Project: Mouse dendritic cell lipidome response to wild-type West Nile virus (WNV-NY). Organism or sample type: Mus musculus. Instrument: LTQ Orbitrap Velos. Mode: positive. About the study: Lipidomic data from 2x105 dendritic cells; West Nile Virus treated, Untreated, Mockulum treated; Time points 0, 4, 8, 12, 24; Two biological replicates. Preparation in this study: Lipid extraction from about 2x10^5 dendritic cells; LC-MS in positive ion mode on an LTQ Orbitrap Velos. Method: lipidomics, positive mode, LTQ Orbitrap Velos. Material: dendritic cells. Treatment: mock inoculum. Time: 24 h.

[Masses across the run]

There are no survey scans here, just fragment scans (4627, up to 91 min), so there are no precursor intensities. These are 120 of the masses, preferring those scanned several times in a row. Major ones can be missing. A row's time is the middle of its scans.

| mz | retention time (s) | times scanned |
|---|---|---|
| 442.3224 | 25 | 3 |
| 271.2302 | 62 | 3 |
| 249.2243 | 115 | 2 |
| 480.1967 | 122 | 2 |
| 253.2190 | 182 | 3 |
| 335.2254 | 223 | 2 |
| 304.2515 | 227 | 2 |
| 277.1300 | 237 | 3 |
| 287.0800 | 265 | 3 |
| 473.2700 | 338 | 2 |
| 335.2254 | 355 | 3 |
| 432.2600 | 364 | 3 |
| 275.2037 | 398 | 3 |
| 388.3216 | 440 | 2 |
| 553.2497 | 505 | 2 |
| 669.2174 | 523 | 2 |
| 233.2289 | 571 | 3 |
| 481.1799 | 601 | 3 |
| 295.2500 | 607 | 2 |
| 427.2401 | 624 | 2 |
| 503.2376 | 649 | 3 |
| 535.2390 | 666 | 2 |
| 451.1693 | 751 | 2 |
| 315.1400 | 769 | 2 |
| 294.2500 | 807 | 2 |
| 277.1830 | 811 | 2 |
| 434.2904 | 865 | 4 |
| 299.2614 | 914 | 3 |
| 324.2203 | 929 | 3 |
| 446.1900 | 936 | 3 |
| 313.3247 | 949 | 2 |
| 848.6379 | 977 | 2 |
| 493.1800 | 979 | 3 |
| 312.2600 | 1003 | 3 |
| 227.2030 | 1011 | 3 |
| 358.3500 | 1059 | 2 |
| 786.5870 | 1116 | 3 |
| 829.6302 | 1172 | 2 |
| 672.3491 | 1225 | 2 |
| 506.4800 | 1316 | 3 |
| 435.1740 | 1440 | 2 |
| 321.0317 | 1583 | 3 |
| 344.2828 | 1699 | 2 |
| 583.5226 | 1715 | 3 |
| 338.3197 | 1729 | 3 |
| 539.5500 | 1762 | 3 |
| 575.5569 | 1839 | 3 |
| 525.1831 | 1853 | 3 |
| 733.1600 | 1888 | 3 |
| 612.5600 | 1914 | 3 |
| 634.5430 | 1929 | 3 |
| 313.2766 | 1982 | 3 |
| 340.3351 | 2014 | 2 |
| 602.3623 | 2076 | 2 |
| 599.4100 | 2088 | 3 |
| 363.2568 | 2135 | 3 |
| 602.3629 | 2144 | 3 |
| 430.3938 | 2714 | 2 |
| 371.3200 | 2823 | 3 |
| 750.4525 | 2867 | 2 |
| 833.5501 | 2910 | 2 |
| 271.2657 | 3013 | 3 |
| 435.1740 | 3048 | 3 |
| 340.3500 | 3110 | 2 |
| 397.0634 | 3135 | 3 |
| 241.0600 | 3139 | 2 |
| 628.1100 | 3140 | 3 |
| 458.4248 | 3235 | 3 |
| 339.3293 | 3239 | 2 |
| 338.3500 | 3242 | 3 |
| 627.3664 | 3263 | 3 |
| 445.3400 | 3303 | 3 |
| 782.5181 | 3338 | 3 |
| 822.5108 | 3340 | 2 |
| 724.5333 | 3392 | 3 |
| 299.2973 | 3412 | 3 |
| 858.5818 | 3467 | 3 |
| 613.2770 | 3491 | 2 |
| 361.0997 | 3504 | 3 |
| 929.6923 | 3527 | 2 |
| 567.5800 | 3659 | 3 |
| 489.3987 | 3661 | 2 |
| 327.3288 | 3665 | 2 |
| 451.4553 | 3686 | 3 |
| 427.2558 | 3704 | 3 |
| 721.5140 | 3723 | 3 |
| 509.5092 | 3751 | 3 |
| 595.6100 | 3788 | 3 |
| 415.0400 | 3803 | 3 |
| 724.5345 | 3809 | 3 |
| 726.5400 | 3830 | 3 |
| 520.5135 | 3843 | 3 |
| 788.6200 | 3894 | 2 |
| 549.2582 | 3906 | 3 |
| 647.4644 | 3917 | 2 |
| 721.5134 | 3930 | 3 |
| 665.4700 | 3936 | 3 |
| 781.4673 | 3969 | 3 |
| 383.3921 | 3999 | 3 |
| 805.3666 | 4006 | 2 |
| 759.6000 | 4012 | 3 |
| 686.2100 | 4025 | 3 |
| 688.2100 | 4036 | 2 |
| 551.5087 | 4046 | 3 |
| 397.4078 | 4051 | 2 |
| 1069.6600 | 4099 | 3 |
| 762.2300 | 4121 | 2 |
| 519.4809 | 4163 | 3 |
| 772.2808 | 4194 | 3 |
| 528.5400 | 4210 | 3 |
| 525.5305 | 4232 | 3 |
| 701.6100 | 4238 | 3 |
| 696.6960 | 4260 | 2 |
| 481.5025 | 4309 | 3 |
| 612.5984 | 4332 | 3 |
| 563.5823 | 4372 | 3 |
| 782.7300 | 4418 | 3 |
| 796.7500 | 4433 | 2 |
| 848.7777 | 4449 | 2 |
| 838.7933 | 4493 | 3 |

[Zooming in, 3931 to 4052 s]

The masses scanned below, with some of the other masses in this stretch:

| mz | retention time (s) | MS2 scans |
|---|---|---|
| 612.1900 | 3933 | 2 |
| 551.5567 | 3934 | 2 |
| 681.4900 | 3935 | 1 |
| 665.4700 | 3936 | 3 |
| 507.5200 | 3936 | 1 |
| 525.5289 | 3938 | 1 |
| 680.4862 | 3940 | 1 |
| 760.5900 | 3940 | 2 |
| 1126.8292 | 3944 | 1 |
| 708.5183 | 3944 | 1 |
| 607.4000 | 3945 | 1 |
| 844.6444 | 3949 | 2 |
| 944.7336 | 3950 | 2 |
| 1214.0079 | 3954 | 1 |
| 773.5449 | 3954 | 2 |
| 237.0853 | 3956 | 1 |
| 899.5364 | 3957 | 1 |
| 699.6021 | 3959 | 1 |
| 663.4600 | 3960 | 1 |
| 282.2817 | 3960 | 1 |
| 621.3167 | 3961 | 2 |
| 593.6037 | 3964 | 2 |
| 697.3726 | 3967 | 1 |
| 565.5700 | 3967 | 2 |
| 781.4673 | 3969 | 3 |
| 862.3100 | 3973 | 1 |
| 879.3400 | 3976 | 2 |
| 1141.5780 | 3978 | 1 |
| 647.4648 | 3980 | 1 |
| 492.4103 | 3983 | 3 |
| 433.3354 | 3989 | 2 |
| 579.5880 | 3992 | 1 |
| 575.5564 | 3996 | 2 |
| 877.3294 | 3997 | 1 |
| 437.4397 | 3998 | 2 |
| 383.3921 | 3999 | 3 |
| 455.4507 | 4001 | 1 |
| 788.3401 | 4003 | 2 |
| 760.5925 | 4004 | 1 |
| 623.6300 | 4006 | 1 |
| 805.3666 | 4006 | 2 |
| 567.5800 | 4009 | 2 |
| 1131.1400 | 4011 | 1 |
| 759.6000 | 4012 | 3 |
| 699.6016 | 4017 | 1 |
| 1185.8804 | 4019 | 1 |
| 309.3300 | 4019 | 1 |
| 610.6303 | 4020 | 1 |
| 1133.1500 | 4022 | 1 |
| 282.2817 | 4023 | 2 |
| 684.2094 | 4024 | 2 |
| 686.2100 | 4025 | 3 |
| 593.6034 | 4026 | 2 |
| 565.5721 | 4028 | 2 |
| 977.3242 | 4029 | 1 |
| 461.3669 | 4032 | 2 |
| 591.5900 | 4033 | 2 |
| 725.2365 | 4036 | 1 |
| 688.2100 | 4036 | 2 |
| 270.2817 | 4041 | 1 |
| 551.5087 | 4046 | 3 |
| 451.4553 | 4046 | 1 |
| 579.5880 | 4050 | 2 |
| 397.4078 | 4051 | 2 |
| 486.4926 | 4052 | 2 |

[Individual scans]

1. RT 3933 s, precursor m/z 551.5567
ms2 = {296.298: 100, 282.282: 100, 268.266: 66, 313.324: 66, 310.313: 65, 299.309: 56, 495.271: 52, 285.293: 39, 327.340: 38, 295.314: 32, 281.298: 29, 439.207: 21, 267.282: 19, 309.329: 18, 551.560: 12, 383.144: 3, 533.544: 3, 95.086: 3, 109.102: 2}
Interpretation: [M+H]+ of C35H70N2O2; a weak lead is N-[2-(hexadecanoylamino)ethyl]heptadecanamide, CCCCCCCCCCCCCCCCC(=O)NCCNC(=O)CCCCCCCCCCCCCCC or something close to it. Confidence 0.52.
Structure candidates for C35H70N2O2 [M+H]+, most likely first:
N-[2-(hexadecanoylamino)ethyl]heptadecanamide, CCCCCCCCCCCCCCCCC(=O)NCCNC(=O)CCCCCCCCCCCCCCC: 0.41
N-[3-(hexadecanoylamino)propyl]hexadecanamide, CCCCCCCCCCCCCCCC(=O)NCCCNC(=O)CCCCCCCCCCCCCCC: 0.08
other: 0.51
Assigned peaks:
551.560 = C35H71N2O2+ (precursor)
327.340 = C20H43N2O+
313.324 = C19H41N2O+
310.313 = C20H40NO+
309.329 = C20H41N2+
299.309 = C18H39N2O+
296.298 = C19H38NO+
295.314 = C19H39N2+
285.293 = C17H37N2O+
282.282 = C18H36NO+
281.298 = C18H37N2+
268.266 = C17H34NO+
267.282 = C17H35N2+

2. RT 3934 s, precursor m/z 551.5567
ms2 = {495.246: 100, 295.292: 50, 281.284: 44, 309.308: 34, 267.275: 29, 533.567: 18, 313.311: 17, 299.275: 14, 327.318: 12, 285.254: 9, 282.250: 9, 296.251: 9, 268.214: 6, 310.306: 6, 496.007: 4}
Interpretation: The ion is C35H71N2O2+. This scan alone may not settle the call. Some main peaks are unassigned, so the spectrum may be mixed.

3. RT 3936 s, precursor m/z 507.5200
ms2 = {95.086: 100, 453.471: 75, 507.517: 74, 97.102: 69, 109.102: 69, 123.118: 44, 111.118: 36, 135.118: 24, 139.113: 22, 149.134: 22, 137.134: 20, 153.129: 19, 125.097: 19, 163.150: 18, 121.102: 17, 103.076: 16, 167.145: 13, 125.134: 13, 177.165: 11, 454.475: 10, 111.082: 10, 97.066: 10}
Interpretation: Best ion formula, uncertain: C34H67O2+. Confidence 0.52.
Assigned peaks:
507.517 = C34H67O2+ (precursor)
453.471 = C30H61O2+ (loss of C4H6)
177.165 = C13H21+
167.145 = C11H19O+
163.150 = C12H19+
153.129 = C10H17O+
149.134 = C11H17+
139.113 = C9H15O+
137.134 = C10H17+
135.118 = C10H15+
125.134 = C9H17+
125.097 = C8H13O+
123.118 = C9H15+
121.102 = C9H13+
111.118 = C8H15+
111.082 = C7H11O+
109.102 = C8H13+
103.076 = C5H11O2+
97.102 = C7H13+
97.066 = C6H9O+
95.086 = C7H11+

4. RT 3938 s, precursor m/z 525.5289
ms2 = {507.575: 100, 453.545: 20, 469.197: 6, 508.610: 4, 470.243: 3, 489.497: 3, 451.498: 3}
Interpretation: Reads as inorganic or metal-containing ion. Confidence 0.80.

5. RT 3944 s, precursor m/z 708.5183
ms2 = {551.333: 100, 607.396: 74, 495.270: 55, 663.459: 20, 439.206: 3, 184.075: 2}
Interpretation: Precursor loses C2H7N to 663.459. Tentative formulas, best first: C44H71NO4P+ 0.17.

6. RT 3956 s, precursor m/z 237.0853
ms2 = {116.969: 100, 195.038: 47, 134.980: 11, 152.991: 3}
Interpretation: Probably not a sample metabolite as such: calcium adduct ion, CaC8H21O3S+. Confidence 0.93.

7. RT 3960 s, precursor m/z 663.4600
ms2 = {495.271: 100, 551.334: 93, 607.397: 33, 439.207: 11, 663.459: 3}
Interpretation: Likely Tris(2,4-di-tert-butylphenyl)phosphate, CC(C)(C)c1ccc(OP(=O)(Oc2ccc(C(C)(C)C)cc2C(C)(C)C)Oc2ccc(C(C)(C)C)cc2C(C)(C)C)c(C(C)(C)C)c1 (C42H63O4P, [M+H]+). Confidence 0.80. Likely class: Organic phosphoric acids and derivatives.
Structure candidates for C42H63O4P [M+H]+, most likely first:
Tris(2,4-di-tert-butylphenyl)phosphate, CC(C)(C)c1ccc(OP(=O)(Oc2ccc(C(C)(C)C)cc2C(C)(C)C)Oc2ccc(C(C)(C)C)cc2C(C)(C)C)c(C(C)(C)C)c1: 0.80
tris(3,5-ditert-butylphenyl) phosphate, CC(C)(C)c1cc(OP(=O)(Oc2cc(C(C)(C)C)cc(C(C)(C)C)c2)Oc2cc(C(C)(C)C)cc(C(C)(C)C)c2)cc(C(C)(C)C)c1: 0.04
other: 0.16
Assigned peaks:
663.459 = C42H64O4P+ (precursor)
607.397 = C38H56O4P+ (loss of C4H8)
551.334 = C34H48O4P+
495.271 = C30H40O4P+
439.207 = C26H32O4P+

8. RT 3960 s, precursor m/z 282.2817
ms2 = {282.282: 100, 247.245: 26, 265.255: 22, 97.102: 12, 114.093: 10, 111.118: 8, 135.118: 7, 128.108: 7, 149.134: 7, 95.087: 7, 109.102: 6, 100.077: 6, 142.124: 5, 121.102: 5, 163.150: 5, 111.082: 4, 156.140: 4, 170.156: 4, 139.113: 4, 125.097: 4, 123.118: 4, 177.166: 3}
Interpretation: Tentatively the lipid FA 18:1 amide (C18H35NO, [M+H]+). Confidence 0.53.
Assigned peaks:
282.282 = C18H36NO+ (precursor)
265.255 = C18H33O+ (loss of NH3)
247.245 = C18H31+ (loss of H2O + NH3)
170.156 = C10H20NO+
156.140 = C9H18NO+
149.134 = C11H17+
142.124 = C8H16NO+
139.113 = C9H15O+
135.118 = C10H15+
128.108 = C7H14NO+
125.097 = C8H13O+
123.118 = C9H15+
121.102 = C9H13+
114.093 = C6H12NO+
111.118 = C8H15+
111.082 = C7H11O+
109.102 = C8H13+
100.077 = C5H10NO+
97.102 = C7H13+
95.087 = C7H11+

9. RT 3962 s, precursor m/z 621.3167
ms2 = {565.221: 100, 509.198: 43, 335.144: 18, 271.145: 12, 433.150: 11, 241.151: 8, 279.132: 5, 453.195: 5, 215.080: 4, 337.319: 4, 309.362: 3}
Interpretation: The ion is C33H51O7P2+. This scan alone may not settle the call. Some main peaks are unassigned, so the spectrum may be mixed.

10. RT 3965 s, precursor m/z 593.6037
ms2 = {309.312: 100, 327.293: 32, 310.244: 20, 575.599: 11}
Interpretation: The ion is C38H77N2O2+. This scan alone may not settle the call. Some main peaks are unassigned, so the spectrum may be mixed.

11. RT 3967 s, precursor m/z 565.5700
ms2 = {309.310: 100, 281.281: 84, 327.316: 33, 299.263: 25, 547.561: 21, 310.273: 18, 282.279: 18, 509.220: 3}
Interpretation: The ion is C36H73N2O2+. This scan alone may not settle the call.

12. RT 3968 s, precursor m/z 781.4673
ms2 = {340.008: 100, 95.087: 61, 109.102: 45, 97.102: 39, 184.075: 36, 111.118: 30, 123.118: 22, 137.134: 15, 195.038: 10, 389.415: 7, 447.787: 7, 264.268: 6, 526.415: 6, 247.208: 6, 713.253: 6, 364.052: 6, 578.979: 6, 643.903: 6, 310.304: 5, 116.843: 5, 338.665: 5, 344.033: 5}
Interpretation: Small ions: 137.134 C10H17+, 123.118 C9H15+, 111.118 C8H15+, 109.102 C8H13+, 97.102 C7H13+, 95.087 C7H11+.

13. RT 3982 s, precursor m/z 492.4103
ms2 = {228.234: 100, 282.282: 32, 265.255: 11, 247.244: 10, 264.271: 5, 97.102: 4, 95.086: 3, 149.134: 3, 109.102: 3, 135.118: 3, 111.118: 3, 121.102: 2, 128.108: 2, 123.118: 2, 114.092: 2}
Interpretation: Tentative formulas, best first: C30H54NO4+ 0.59. Under C30H54NO4+: fragments: 282.282 C18H36NO+, 265.255 C18H33O+, 264.271 C18H34N+, 247.244 C18H31+, 228.234 C14H30NO+.

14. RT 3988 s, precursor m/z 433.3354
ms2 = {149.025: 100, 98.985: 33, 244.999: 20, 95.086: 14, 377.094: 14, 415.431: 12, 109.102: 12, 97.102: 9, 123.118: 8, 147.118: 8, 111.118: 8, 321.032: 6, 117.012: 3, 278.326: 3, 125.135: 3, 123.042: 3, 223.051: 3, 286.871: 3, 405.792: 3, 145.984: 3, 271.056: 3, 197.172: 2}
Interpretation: Small ions: 147.118 C11H15+, 123.118 C9H15+, 111.118 C8H15+, 109.102 C8H13+, 97.102 C7H13+, 95.086 C7H11+.

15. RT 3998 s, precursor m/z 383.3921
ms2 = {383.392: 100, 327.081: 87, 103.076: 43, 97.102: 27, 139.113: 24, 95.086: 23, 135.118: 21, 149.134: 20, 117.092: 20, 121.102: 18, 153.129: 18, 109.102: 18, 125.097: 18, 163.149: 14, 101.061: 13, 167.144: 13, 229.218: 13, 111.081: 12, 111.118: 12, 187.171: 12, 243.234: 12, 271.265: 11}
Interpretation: Ion C25H51O2+, likely [M+H]+ of C25H50O2; structure open. Confidence 0.87. Likely class: Fatty Acyls.
Structure candidates for C25H50O2 [M+H]+, most likely first:
Methyl tetracosanoate, CCCCCCCCCCCCCCCCCCCCCCCC(=O)OC: 0.38
other: 0.62
Assigned peaks:
383.392 = C25H51O2+ (precursor)
271.265 = C17H35O2+
243.234 = C15H31O2+
229.218 = C14H29O2+
187.171 = C11H23O2+
167.144 = C11H19O+
163.149 = C12H19+
153.129 = C10H17O+
149.134 = C11H17+
139.113 = C9H15O+
135.118 = C10H15+
125.097 = C8H13O+
121.102 = C9H13+
117.092 = C6H13O2+
111.118 = C8H15+
111.081 = C7H11O+
109.102 = C8H13+
103.076 = C5H11O2+
101.061 = C5H9O2+
97.102 = C7H13+
95.086 = C7H11+

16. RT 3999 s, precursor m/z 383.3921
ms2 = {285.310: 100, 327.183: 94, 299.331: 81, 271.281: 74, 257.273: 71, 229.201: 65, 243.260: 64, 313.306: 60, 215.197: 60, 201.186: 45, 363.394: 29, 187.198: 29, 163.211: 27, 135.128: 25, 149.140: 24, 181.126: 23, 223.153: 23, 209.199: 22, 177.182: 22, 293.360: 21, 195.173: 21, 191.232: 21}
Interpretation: Best ion formula, uncertain: C25H51O2+. This scan alone may not settle the call. Some main peaks are unassigned, so the spectrum may be mixed.

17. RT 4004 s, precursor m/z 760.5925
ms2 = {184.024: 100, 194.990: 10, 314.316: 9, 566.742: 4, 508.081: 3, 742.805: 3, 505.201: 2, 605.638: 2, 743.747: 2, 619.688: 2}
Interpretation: The ion is C42H83NO8P+.

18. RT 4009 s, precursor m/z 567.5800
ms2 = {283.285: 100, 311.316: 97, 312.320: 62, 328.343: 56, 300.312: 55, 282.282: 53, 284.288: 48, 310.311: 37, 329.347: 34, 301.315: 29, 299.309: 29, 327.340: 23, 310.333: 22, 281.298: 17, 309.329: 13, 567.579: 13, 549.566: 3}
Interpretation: Best ion formula, uncertain: C36H73N2O2+. What was isolated is the M+2 isotope of that ion.

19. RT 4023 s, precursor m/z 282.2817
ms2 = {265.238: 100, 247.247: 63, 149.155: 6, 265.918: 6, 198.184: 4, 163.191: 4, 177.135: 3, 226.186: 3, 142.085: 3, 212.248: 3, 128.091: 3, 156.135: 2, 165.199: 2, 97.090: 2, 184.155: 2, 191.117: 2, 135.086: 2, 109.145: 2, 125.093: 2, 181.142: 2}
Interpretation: The ion is C18H36NO+. This scan alone may not settle the call.

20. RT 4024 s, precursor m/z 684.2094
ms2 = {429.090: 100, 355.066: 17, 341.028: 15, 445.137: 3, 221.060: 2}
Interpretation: Reads as siloxane background ion. This scan alone may not settle the call. Confidence 0.93.

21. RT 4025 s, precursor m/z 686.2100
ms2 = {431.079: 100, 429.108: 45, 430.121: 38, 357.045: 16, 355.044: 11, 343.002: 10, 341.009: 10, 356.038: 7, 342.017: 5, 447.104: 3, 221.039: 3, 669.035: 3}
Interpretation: Reads as siloxane background ion. This scan alone may not settle the call. Confidence 0.93.

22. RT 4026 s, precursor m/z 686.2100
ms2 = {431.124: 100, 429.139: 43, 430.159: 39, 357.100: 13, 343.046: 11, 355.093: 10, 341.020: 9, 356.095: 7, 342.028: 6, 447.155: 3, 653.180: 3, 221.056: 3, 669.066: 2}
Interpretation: Reads as siloxane background ion. This scan alone may not settle the call. Confidence 0.93.

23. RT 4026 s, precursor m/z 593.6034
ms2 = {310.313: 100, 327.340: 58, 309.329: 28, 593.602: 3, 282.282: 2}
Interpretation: [M+H]+ of C38H76N2O2; probably CCCCCCCCCCCCCCCCCC(=O)NCCNC(=O)CCCCCCCCCCCCCCCCC or a near isomer. Confidence 0.75. Likely class: Fatty Acyls.
Assigned peaks:
593.602 = C38H77N2O2+ (precursor)
327.340 = C20H43N2O+
310.313 = C20H40NO+
309.329 = C20H41N2+

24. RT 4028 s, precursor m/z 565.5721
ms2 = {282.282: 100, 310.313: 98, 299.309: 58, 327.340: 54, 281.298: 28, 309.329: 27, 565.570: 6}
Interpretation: [M+H]+ of C36H72N2O2; probably N-[2-(hexadecanoylamino)ethyl]octadecanamide, CCCCCCCCCCCCCCCCCC(=O)NCCNC(=O)CCCCCCCCCCCCCCC or a near isomer. Confidence 0.73. Likely class: Fatty Acyls.
Assigned peaks:
565.570 = C36H73N2O2+ (precursor)
327.340 = C20H43N2O+
310.313 = C20H40NO+
309.329 = C20H41N2+
299.309 = C18H39N2O+
282.282 = C18H36NO+
281.298 = C18H37N2+

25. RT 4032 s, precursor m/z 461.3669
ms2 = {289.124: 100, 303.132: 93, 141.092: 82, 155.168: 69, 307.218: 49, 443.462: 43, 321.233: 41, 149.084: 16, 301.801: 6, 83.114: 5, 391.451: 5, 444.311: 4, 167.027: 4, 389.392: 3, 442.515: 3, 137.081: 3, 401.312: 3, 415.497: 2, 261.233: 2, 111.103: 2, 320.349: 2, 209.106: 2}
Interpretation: The ion is C29H49O4+. This scan alone may not settle the call. Some main peaks are unassigned, so the spectrum may be mixed.

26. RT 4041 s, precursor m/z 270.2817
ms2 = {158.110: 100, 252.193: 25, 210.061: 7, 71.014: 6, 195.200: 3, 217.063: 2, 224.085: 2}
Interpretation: Best ion formula, uncertain: C17H36NO+. Some main peaks are unassigned, so the spectrum may be mixed.

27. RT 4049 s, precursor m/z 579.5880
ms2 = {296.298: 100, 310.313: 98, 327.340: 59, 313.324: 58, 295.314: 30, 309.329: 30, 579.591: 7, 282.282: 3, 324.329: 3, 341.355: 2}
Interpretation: [M+H]+ of C37H74N2O2; a weak lead is N-[2-(heptadecanoylamino)ethyl]octadecanamide, CCCCCCCCCCCCCCCCCC(=O)NCCNC(=O)CCCCCCCCCCCCCCCC or something close to it. Confidence 0.66. Likely class: Fatty Acyls.
Assigned peaks:
579.591 = C37H75N2O2+ (precursor)
327.340 = C20H43N2O+
313.324 = C19H41N2O+
310.313 = C20H40NO+
309.329 = C20H41N2+
296.298 = C19H38NO+
295.314 = C19H39N2+

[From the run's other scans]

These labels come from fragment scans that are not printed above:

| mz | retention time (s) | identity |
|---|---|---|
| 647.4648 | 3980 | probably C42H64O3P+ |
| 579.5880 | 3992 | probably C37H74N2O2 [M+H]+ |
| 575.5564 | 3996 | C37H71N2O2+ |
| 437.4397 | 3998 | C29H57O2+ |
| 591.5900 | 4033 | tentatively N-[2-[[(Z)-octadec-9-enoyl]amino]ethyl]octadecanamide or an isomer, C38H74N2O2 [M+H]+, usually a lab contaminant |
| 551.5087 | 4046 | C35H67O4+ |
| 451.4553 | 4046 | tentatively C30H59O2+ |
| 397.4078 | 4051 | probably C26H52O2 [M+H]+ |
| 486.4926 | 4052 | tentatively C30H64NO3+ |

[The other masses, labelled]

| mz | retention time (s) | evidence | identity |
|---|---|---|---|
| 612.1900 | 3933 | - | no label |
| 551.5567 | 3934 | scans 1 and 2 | tentatively N-[2-(hexadecanoylamino)ethyl]heptadecanamide or an isomer, C35H70N2O2 [M+H]+, usually a lab contaminant |
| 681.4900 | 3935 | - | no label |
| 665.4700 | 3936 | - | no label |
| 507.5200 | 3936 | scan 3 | tentatively C34H67O2+ |
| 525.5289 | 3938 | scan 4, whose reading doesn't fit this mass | no label |
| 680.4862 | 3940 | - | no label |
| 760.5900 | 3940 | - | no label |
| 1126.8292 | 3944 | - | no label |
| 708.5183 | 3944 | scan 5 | no label |
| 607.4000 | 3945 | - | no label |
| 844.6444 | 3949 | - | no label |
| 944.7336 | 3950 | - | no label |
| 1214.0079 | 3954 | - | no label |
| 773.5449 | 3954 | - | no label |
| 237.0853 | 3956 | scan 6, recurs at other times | probably a calcium adduct ion (perhaps background, or a peak's tail) |
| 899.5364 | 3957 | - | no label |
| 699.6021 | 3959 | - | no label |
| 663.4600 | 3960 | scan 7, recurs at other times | likely Tris(2,4-di-tert-butylphenyl)phosphate, C42H63O4P [M+H]+, usually a lab contaminant (perhaps background, or a peak's tail) |
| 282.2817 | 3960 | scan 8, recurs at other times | tentatively FA 18:1 amide, C18H35NO [M+H]+, usually a lab contaminant (perhaps background, or a peak's tail) |
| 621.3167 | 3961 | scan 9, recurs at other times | probably C33H51O7P2+ (the spectrum may be mixed) (perhaps background, or a peak's tail) |
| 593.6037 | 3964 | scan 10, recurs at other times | probably C38H77N2O2+ (the spectrum may be mixed) (perhaps background, or a peak's tail) |
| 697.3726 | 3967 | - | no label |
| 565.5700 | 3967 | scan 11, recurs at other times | probably C36H73N2O2+ (perhaps background, or a peak's tail) |
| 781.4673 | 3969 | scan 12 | no label |
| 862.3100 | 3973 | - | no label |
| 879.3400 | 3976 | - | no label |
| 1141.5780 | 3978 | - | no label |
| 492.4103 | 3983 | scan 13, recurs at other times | no label (perhaps background, or a peak's tail) |
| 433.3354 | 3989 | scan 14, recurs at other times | no label (perhaps background, or a peak's tail) |
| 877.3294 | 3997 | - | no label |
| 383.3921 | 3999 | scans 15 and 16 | probably C25H50O2 [M+H]+ |
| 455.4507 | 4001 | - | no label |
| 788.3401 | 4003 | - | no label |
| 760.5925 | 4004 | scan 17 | probably C42H83NO8P+ |
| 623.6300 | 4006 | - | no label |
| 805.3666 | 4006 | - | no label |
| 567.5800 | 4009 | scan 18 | perhaps an isotope peak of C36H73N2O2+ |
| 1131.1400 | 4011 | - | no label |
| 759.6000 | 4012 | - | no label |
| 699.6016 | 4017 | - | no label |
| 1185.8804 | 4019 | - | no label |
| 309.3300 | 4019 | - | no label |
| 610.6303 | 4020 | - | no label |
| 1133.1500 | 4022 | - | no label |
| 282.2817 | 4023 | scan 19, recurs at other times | probably C18H36NO+ (perhaps background, or a peak's tail) |
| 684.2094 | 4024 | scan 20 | probably a siloxane background ion |
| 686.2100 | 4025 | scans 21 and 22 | probably a siloxane background ion |
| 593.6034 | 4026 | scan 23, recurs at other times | likely CCCCCCCCCCCCCCCCCC(=O)NCCNC(=O)CCCCCCCCCCCCCCCCC or an isomer, C38H76N2O2 [M+H]+, usually a lab contaminant (perhaps background, or a peak's tail) |
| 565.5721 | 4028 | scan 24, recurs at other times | likely N-[2-(hexadecanoylamino)ethyl]octadecanamide or an isomer, C36H72N2O2 [M+H]+, usually a lab contaminant (perhaps background, or a peak's tail) |
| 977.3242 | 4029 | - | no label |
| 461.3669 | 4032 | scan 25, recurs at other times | probably C29H49O4+ (the spectrum may be mixed) (perhaps background, or a peak's tail) |
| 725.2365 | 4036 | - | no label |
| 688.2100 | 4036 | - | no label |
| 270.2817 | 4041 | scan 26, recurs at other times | tentatively C17H36NO+ (the spectrum may be mixed) (perhaps background, or a peak's tail) |
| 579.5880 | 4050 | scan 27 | tentatively N-[2-(heptadecanoylamino)ethyl]octadecanamide or an isomer, C37H74N2O2 [M+H]+, usually a lab contaminant |